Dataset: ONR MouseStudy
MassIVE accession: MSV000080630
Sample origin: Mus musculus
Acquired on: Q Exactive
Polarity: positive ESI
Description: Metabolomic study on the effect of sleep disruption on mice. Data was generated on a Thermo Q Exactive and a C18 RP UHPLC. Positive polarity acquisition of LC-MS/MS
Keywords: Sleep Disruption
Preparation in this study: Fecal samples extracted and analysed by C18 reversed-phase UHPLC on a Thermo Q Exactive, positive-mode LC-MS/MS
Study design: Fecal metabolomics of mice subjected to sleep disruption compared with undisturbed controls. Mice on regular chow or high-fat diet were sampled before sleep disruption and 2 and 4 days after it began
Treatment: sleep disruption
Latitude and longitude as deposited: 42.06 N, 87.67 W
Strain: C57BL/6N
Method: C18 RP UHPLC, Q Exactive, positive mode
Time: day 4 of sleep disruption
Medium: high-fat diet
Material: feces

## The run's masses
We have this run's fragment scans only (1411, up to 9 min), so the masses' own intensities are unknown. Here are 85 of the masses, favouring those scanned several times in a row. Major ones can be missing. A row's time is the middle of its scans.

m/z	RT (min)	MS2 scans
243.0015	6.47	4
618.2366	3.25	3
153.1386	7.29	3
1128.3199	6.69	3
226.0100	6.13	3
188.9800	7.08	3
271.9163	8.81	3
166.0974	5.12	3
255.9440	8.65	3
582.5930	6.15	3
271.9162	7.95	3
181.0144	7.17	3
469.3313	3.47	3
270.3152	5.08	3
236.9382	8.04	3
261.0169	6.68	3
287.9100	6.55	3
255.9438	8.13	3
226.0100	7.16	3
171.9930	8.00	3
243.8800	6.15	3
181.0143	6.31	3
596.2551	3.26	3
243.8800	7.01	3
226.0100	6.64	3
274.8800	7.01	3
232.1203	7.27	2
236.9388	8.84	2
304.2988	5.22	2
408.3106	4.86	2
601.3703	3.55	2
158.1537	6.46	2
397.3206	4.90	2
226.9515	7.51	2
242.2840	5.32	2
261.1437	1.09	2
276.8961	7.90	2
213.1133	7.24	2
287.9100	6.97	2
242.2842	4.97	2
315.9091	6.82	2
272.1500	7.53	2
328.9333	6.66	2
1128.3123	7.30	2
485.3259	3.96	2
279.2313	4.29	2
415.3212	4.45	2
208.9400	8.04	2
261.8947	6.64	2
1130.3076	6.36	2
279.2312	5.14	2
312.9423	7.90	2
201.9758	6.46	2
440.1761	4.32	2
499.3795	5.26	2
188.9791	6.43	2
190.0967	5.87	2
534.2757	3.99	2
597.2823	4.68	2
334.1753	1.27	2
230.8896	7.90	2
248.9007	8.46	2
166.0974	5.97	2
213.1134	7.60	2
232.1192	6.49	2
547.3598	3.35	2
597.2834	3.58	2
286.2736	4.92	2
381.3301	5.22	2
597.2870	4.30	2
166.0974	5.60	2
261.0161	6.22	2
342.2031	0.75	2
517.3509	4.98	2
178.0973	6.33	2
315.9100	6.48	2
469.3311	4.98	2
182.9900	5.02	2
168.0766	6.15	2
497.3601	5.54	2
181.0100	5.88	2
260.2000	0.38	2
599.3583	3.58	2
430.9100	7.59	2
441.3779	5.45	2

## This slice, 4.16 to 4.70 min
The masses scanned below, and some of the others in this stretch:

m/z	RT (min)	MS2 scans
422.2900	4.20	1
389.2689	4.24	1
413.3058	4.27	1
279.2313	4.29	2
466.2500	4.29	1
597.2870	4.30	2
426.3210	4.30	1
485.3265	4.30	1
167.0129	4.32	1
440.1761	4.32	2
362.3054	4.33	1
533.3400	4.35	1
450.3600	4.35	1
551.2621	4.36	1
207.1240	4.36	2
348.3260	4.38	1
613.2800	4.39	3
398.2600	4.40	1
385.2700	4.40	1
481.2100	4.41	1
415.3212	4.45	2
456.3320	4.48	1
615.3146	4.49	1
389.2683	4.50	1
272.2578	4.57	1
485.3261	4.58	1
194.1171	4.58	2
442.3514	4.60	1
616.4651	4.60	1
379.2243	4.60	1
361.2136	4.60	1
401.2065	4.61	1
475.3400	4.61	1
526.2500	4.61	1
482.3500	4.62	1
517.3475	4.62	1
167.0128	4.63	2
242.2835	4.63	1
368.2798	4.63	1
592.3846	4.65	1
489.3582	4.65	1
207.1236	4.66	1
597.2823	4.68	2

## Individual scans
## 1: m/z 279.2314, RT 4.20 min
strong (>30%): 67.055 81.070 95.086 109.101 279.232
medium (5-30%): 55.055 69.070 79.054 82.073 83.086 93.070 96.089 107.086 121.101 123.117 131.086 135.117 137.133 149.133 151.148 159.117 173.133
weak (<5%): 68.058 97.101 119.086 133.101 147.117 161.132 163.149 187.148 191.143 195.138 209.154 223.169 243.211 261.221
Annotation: The ion is C18H31O2+. Class: Fatty Acyls.
Peak formulas, by exact mass: 55.055: C4H7+; 67.055: C5H7+; 69.070: C5H9+; 79.054: C6H7+; 81.070: C6H9+; 83.086: C6H11+; 93.070: C7H9+; 95.086: C7H11+; 107.086: C8H11+; 109.101: C8H13+; 121.101: C9H13+; 123.117: C9H15+; 131.086: C10H11+; 135.117: C10H15+; 137.133: C10H17+; 147.117: C11H15+; 149.133: C11H17+; 151.148: C11H19+; 195.138: C12H19O2+ (loss of C6H12); 209.154: C13H21O2+ (loss of C5H10); 223.169: C14H23O2+ (loss of C4H8); 243.211: C18H27+ (loss of 2 H2O); 261.221: C18H29O+ (loss of H2O); 279.232: precursor

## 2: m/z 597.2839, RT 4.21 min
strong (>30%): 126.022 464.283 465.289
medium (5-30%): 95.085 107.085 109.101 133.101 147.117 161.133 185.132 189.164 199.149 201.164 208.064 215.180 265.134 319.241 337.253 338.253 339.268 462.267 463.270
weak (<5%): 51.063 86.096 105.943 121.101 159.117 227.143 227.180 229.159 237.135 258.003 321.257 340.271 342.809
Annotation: [M+NH4]+ of C26H45NO9S2; probably Taurochenodeoxycholic acid 3-sulfate, CC(CCC(=O)NCCS(=O)(=O)O)C1CCC2C3C(O)CC4CC(OS(=O)(=O)O)CCC4(C)C3CCC12C or a near isomer. Class: Steroids and steroid derivatives. A better scan would help confirm this.
Peak formulas, by exact mass: 86.096: C5H12N+; 95.085: C7H11+; 107.085: C8H11+; 109.101: C8H13+; 121.101: C9H13+; 126.022: C2H8NO3S+; 133.101: C10H13+; 147.117: C11H15+; 159.117: C12H15+; 161.133: C12H17+; 185.132: C14H17+; 189.164: C14H21+; 199.149: C15H19+; 201.164: C15H21+; 208.064: C7H14NO4S+; 215.180: C16H23+; 227.143: C16H19O+; 227.180: C17H23+; 229.159: C16H21O+; 237.135: C11H25OS2+; 265.134: C17H17N2O+; 339.268: C24H35O+; 464.283: C22H42NO9+
Candidates for C26H45NO9S2 [M+NH4]+, with the chance of each: 28% Taurochenodeoxycholic acid 3-sulfate, CC(CCC(=O)NCCS(=O)(=O)O)C1CCC2C3C(O)CC4CC(OS(=O)(=O)O)CCC4(C)C3CCC12C; 9% Taurochenodeoxycholic acid 7-sulfate, CC(CCC(=O)NCCS(=O)(=O)O)C1CCC2C3C(OS(=O)(=O)O)CC4CC(O)CCC4(C)C3CCC12C; 6% taurodeoxycholic acid 3-sulfate, CC(CCC(=O)NCCS(=O)(=O)O)C1CCC2C3CCC4CC(OS(=O)(=O)O)CCC4(C)C3CC(O)C12C; 57% not listed

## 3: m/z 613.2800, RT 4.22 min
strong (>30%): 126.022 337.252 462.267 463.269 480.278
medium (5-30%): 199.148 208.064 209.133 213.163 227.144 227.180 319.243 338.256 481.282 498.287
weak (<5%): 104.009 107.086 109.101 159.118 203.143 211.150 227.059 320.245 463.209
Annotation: Tentatively 3-Sulfocholyltaurine, CC(CCC(=O)NCCS(=O)(=O)O)C1CCC2C3C(O)CC4CC(OS(=O)(=O)O)CCC4(C)C3CC(O)C12C or a related isomer (C26H45NO10S2, [M+NH4]+). Class: Steroids and steroid derivatives.
Peak formulas, by exact mass: 126.022: C2H8NO3S+; 199.148: C15H19+; 208.064: C7H14NO4S+; 213.163: C16H21+; 227.144: C16H19O+; 227.180: C17H23+; 462.267: C22H40NO9+
Candidates for C26H45NO10S2 [M+NH4]+, with the chance of each: 28% 3-Sulfocholyltaurine, CC(CCC(=O)NCCS(=O)(=O)O)C1CCC2C3C(O)CC4CC(OS(=O)(=O)O)CCC4(C)C3CC(O)C12C; 14% CC(CCC(=O)NCCS(=O)(=O)O)C1CCC2C3C(OS(=O)(=O)O)CC4CC(O)CCC4(C)C3CC(O)C12C; 3% CC(CCC(=O)NCCS(=O)(=O)O)C1CCC2C3C(O)CC4CC(O)CCC4(C)C3CC(OS(=O)(=O)O)C12C (in silico); 55% not listed

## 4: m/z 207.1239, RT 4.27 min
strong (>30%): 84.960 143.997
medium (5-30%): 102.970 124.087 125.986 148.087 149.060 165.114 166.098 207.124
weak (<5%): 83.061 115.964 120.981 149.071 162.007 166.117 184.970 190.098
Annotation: Ion formula probably C10H15N4O+. The call may need more than this one scan. Much of the strong signal is not assigned to this ion.

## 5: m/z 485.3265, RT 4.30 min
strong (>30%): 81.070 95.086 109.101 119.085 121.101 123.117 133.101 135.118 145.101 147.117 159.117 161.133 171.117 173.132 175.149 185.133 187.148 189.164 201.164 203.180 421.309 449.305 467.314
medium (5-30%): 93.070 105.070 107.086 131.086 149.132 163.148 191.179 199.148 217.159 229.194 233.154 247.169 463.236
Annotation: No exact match. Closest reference: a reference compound, C=C(C)C1CCC2(C(=O)O)CCC3(C)C(CCC4C5(C)CCC(=O)C(C)(C)C5C(O)CC43C)C12 ([M+H]+ 471.3469), shifted by +13.9793 (+O -H2). 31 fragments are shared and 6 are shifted. Likely C30H44O5, observed as [M+H]+. Probably CH2 oxidized to a carbonyl; the site is not known. The link is tentative.
Peak formulas, by exact mass: 81.070: C6H9+; 93.070: C7H9+; 95.086: C7H11+; 105.070: C8H9+; 107.086: C8H11+; 109.101: C8H13+; 119.085: C9H11+; 121.101: C9H13+; 123.117: C9H15+; 131.086: C10H11+; 133.101: C10H13+; 135.118: C10H15+; 145.101: C11H13+; 147.117: C11H15+; 149.132: C11H17+; 159.117: C12H15+; 161.133: C12H17+; 163.148: C12H19+; 171.117: C13H15+; 173.132: C13H17+; 175.149: C13H19+; 185.133: C14H17+; 187.148: C14H19+; 189.164: C14H21+; 199.148: C15H19+; 201.164: C15H21+; 203.180: C15H23+; 217.159: C15H21O+; 233.154: C15H21O2+; 421.309: C29H41O2+ (loss of CH2O2 + H2O); 449.305: C30H41O3+ (loss of 2 H2O); 467.314: C30H43O4+ (loss of H2O)

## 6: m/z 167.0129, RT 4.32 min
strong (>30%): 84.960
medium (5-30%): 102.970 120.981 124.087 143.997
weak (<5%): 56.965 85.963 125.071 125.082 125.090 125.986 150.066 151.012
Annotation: Likely inorganic or metal-containing ion.

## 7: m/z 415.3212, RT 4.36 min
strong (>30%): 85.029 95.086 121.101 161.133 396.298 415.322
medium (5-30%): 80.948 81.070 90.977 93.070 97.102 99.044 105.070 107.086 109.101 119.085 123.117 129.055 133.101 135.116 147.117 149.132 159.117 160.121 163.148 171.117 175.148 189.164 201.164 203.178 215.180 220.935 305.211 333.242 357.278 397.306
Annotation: The ion is C27H43O3+.
Peak formulas, by exact mass: 81.070: C6H9+; 85.029: C4H5O2+; 93.070: C7H9+; 95.086: C7H11+; 97.102: C7H13+; 99.044: C5H7O2+; 105.070: C8H9+; 107.086: C8H11+; 109.101: C8H13+; 119.085: C9H11+; 121.101: C9H13+; 123.117: C9H15+; 129.055: C6H9O3+; 133.101: C10H13+; 135.116: C10H15+; 147.117: C11H15+; 149.132: C11H17+; 159.117: C12H15+; 161.133: C12H17+; 163.148: C12H19+; 171.117: C13H15+; 175.148: C13H19+; 189.164: C14H21+; 201.164: C15H21+; 203.178: C15H23+; 215.180: C16H23+; 305.211: C19H29O3+; 333.242: C21H33O3+ (loss of C6H10); 357.278: C24H37O2+ (loss of C3H6O); 415.322: precursor
Candidates, with the chance of each: 8% C=CCOC(=O)CCC(C)C1CCC2C3CC=C4CC(O)CCC4(C)C3CCC12C as [M+H]+; 5% CC(CCC(=O)OCCCO)C1CCC2C3C(O)CC4CC(O)CCC4(C)C3CCC12C as [M+H-2H2O]+; 4% COCCOC(=O)CCC(C)C1CCC2C3CCC4CC(O)CCC4(C)C3CC(O)C12C as [M+H-2H2O]+; 83% not listed

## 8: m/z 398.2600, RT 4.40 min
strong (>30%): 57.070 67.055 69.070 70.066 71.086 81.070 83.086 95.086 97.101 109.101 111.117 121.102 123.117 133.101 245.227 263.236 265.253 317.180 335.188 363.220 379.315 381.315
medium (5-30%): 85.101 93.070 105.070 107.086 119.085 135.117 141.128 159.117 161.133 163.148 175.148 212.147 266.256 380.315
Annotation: Small ions: 163.148 C12H19+, 161.133 C12H17+, 159.117 C12H15+, 135.117 C10H15+, 133.101 C10H13+, 123.117 C9H15+, 121.102 C9H13+, 119.085 C9H11+, 111.117 C8H15+, 109.101 C8H13+, 107.086 C8H11+, 105.070 C8H9+, 97.101 C7H13+, 95.086 C7H11+, 93.070 C7H9+, 85.101 C6H13+, 83.086 C6H11+, 81.070 C6H9+, 71.086 C5H11+, 70.066 C4H8N+, 69.070 C5H9+, 67.055 C5H7+, 57.070 C4H9+. No formula scored well. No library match.

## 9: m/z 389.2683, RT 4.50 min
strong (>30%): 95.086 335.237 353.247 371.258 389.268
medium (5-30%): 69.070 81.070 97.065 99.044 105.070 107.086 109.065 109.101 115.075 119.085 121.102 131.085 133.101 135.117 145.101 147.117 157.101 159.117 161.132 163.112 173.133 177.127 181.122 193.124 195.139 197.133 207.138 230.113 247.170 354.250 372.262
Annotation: Level 3: related to the [M+H-H2O]+ ion of Deoxycholic acid, CC(CCC(=O)O)C1CCC2C3CCC4CC(O)CCC4(C)C3CC(O)C12C, with +O -H2 (+13.9793 Da). (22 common, 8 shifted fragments) That gives C24H37O4+. The formula is firmer than the structure.
Peak formulas, by exact mass: 69.070: C5H9+; 81.070: C6H9+; 95.086: C7H11+; 97.065: C6H9O+; 99.044: C5H7O2+; 105.070: C8H9+; 107.086: C8H11+; 109.065: C7H9O+; 109.101: C8H13+; 119.085: C9H11+; 121.102: C9H13+; 131.085: C10H11+; 133.101: C10H13+; 135.117: C10H15+; 145.101: C11H13+; 147.117: C11H15+; 157.101: C12H13+; 159.117: C12H15+; 161.132: C12H17+; 163.112: C11H15O+; 173.133: C13H17+; 177.127: C12H17O+; 181.122: C11H17O2+; 193.124: C12H17O2+; 335.237: C24H31O+ (loss of 3 H2O); 353.247: C24H33O2+ (loss of 2 H2O); 371.258: C24H35O3+ (loss of H2O); 389.268: precursor

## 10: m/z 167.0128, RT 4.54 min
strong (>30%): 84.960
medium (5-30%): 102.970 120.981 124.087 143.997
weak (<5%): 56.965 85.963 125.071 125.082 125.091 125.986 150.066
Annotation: Reads as calcium adduct ion (CaC5H7N2O2+).

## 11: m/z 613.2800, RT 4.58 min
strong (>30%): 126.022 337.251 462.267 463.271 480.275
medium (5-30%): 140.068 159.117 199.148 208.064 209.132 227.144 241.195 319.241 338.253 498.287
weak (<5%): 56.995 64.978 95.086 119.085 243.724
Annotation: Tentatively 3-Sulfocholyltaurine, CC(CCC(=O)NCCS(=O)(=O)O)C1CCC2C3C(O)CC4CC(OS(=O)(=O)O)CCC4(C)C3CC(O)C12C or a related isomer (C26H45NO10S2, [M+NH4]+). Class: Steroids and steroid derivatives.
Peak formulas, by exact mass: 95.086: C7H11+; 119.085: C9H11+; 126.022: C2H8NO3S+; 159.117: C12H15+; 199.148: C15H19+; 208.064: C7H14NO4S+; 227.144: C16H19O+; 241.195: C18H25+; 462.267: C22H40NO9+
Candidates for C26H45NO10S2 [M+NH4]+, with the chance of each: 28% 3-Sulfocholyltaurine, CC(CCC(=O)NCCS(=O)(=O)O)C1CCC2C3C(O)CC4CC(OS(=O)(=O)O)CCC4(C)C3CC(O)C12C; 14% CC(CCC(=O)NCCS(=O)(=O)O)C1CCC2C3C(OS(=O)(=O)O)CC4CC(O)CCC4(C)C3CC(O)C12C; 3% CC(CCC(=O)NCCS(=O)(=O)O)C1CCC2C3C(O)CC4CC(O)CCC4(C)C3CC(OS(=O)(=O)O)C12C (in silico); 55% not listed

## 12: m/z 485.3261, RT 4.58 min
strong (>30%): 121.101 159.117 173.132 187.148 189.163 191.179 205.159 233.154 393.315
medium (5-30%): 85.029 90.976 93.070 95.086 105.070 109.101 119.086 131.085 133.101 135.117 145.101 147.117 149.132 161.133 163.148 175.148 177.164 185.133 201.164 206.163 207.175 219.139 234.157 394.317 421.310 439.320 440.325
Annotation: Level 3: related to the [M+H-H2O]+ ion of arjunic acid, CC1(C)CCC2(C(=O)O)CCC3(C)C(=CCC4C5(C)CC(O)C(O)C(C)(C)C5CCC43C)C2C1O, with +O -H2 (+13.9793 Da). 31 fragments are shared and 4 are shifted. Ion formula C30H45O5+. The formula is firmer than the structure.
Peak formulas, by exact mass: 93.070: C7H9+; 95.086: C7H11+; 105.070: C8H9+; 109.101: C8H13+; 119.086: C9H11+; 121.101: C9H13+; 131.085: C10H11+; 133.101: C10H13+; 135.117: C10H15+; 145.101: C11H13+; 147.117: C11H15+; 149.132: C11H17+; 159.117: C12H15+; 161.133: C12H17+; 163.148: C12H19+; 173.132: C13H17+; 175.148: C13H19+; 177.164: C13H21+; 185.133: C14H17+; 187.148: C14H19+; 189.163: C14H21+; 191.179: C14H23+; 201.164: C15H21+; 205.159: C14H21O+; 219.139: C14H19O2+; 421.310: C29H41O2+ (loss of CH2O2 + H2O); 439.320: C29H43O3+ (loss of CH2O2)

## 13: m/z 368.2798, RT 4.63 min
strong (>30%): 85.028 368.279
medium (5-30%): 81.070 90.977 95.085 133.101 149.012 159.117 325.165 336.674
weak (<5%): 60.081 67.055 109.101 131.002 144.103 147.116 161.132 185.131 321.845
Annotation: The ion is C21H38NO4+. Class: Fatty Acyls.
Peak formulas, by exact mass: 60.081: C3H10N+; 81.070: C6H9+; 85.028: C4H5O2+; 95.085: C7H11+; 133.101: C10H13+; 147.116: C11H15+; 159.117: C12H15+; 368.279: precursor

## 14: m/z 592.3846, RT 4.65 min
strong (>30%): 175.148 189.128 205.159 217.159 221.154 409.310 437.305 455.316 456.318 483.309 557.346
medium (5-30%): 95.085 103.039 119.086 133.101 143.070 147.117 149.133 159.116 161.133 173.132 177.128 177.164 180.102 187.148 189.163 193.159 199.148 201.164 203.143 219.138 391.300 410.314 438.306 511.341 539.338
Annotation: The ion is C33H54NO8+.
Peak formulas, by exact mass: 95.085: C7H11+; 103.039: C4H7O3+; 119.086: C9H11+; 133.101: C10H13+; 143.070: C7H11O3+; 147.117: C11H15+; 149.133: C11H17+; 159.116: C12H15+; 161.133: C12H17+; 173.132: C13H17+; 175.148: C13H19+; 177.128: C12H17O+; 177.164: C13H21+; 180.102: C10H14NO2+; 187.148: C14H19+; 189.128: C13H17O+; 189.163: C14H21+; 193.159: C13H21O+; 199.148: C15H19+; 201.164: C15H21+; 203.143: C14H19O+; 205.159: C14H21O+; 217.159: C15H21O+; 219.138: C14H19O2+; 221.154: C14H21O2+; 409.310: C28H41O2+; 455.316: C29H43O4+; 483.309: C30H43O5+; 511.341: C32H47O5+; 539.338: C33H47O6+ (loss of 2 H2O + NH3); 557.346: C33H49O7+ (loss of H2O + NH3)

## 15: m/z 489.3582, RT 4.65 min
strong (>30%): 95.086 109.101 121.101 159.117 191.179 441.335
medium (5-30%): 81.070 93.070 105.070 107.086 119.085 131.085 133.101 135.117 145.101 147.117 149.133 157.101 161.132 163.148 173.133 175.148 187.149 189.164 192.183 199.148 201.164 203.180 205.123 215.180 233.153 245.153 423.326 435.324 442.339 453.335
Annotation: Ion C30H49O5+, likely [M+H]+ of C30H48O5; structure open. Class: Prenol lipids.
Peak formulas, by exact mass: 81.070: C6H9+; 93.070: C7H9+; 95.086: C7H11+; 105.070: C8H9+; 107.086: C8H11+; 109.101: C8H13+; 119.085: C9H11+; 121.101: C9H13+; 131.085: C10H11+; 133.101: C10H13+; 135.117: C10H15+; 145.101: C11H13+; 147.117: C11H15+; 149.133: C11H17+; 157.101: C12H13+; 159.117: C12H15+; 161.132: C12H17+; 163.148: C12H19+; 173.133: C13H17+; 175.148: C13H19+; 187.149: C14H19+; 189.164: C14H21+; 191.179: C14H23+; 199.148: C15H19+; 201.164: C15H21+; 203.180: C15H23+; 205.123: C13H17O2+; 215.180: C16H23+; 233.153: C15H21O2+; 245.153: C16H21O2+; 423.326: C29H43O2+; 435.324: C30H43O2+ (loss of 3 H2O); 441.335: C29H45O3+ (loss of CH4O2); 453.335: C30H45O3+ (loss of 2 H2O)

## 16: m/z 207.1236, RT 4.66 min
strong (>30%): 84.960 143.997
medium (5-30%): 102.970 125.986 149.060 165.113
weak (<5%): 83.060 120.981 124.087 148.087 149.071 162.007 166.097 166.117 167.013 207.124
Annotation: Ion formula probably C10H15N4O+. The call may need more than this one scan. Much of the strong signal is not assigned to this ion.

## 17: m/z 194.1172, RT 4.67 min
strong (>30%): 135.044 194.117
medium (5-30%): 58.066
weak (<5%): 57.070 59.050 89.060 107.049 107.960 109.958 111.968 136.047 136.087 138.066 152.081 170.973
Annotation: Ion C11H16NO2+, likely [M]+ of C11H16NO2; structure open.
Peak formulas, by exact mass: 58.066: C3H8N+; 107.049: C7H7O+ (loss of C4H9NO); 135.044: C8H7O2+ (loss of C3H9N); 194.117: precursor
Candidates for C11H16NO2 [M]+, with the chance of each: 57% (4-carboxyphenyl)methyl-trimethylazanium, C[N+](C)(C)Cc1ccc(C(=O)O)cc1; 6% (3-carboxyphenyl)methyl-trimethylazanium, C[N+](C)(C)Cc1cccc(C(=O)O)c1; 37% not listed

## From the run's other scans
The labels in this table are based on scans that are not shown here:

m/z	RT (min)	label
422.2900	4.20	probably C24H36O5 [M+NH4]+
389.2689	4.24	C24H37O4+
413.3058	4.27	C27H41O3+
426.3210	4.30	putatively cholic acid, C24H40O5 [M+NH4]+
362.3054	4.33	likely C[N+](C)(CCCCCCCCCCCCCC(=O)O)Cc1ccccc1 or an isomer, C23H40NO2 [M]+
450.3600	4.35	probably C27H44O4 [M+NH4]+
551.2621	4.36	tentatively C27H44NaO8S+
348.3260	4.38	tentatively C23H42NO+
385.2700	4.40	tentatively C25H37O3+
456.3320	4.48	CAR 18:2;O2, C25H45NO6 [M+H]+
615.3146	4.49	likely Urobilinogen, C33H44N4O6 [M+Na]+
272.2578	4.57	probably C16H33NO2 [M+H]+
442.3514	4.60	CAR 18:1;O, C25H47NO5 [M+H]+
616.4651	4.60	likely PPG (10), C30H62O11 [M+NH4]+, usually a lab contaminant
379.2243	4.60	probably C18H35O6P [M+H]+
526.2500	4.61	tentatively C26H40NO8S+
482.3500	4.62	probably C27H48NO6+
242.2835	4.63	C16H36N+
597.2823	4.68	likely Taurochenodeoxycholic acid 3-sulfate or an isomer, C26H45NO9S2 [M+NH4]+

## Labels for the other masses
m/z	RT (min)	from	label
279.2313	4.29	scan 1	C18H31O2+
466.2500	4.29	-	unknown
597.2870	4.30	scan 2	likely Taurochenodeoxycholic acid 3-sulfate or an isomer, C26H45NO9S2 [M+NH4]+
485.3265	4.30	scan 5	probably C30H44O5 [M+H]+
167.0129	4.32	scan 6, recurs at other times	probably an inorganic or metal-containing ion (perhaps background, or a peak's tail)
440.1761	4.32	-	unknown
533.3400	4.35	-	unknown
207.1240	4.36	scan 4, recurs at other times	tentatively C10H15N4O+ (the spectrum may be mixed) (perhaps background, or a peak's tail)
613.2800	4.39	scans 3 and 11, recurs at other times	tentatively 3-Sulfocholyltaurine or an isomer, C26H45NO10S2 [M+NH4]+ (perhaps background, or a peak's tail)
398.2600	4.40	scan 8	unknown
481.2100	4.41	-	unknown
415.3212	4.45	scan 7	C27H43O3+
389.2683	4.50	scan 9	C24H37O4+
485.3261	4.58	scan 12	C30H45O5+
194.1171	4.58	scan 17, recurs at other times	probably C11H16NO2 [M]+ (perhaps background, or a peak's tail)
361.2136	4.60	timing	probably [M+H-H2O]+ of the molecule that gives 379.2243 (C18H35O6P)
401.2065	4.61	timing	probably [M+Na]+ of the molecule that gives 379.2243 (C18H35O6P)
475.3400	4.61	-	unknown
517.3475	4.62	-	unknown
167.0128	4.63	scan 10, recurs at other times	probably a calcium adduct ion (perhaps background, or a peak's tail)
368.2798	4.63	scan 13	C21H38NO4+
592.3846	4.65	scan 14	C33H54NO8+
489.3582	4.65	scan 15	probably C30H48O5 [M+H]+
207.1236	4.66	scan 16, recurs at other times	tentatively C10H15N4O+ (the spectrum may be mixed) (perhaps background, or a peak's tail)

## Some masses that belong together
- At 4.60 min, 3 masses probably come from one molecule, C18H35O6P: 379.2243 [M+H]+, 401.2065 [M+Na]+ and 361.2136 [M+H-H2O]+.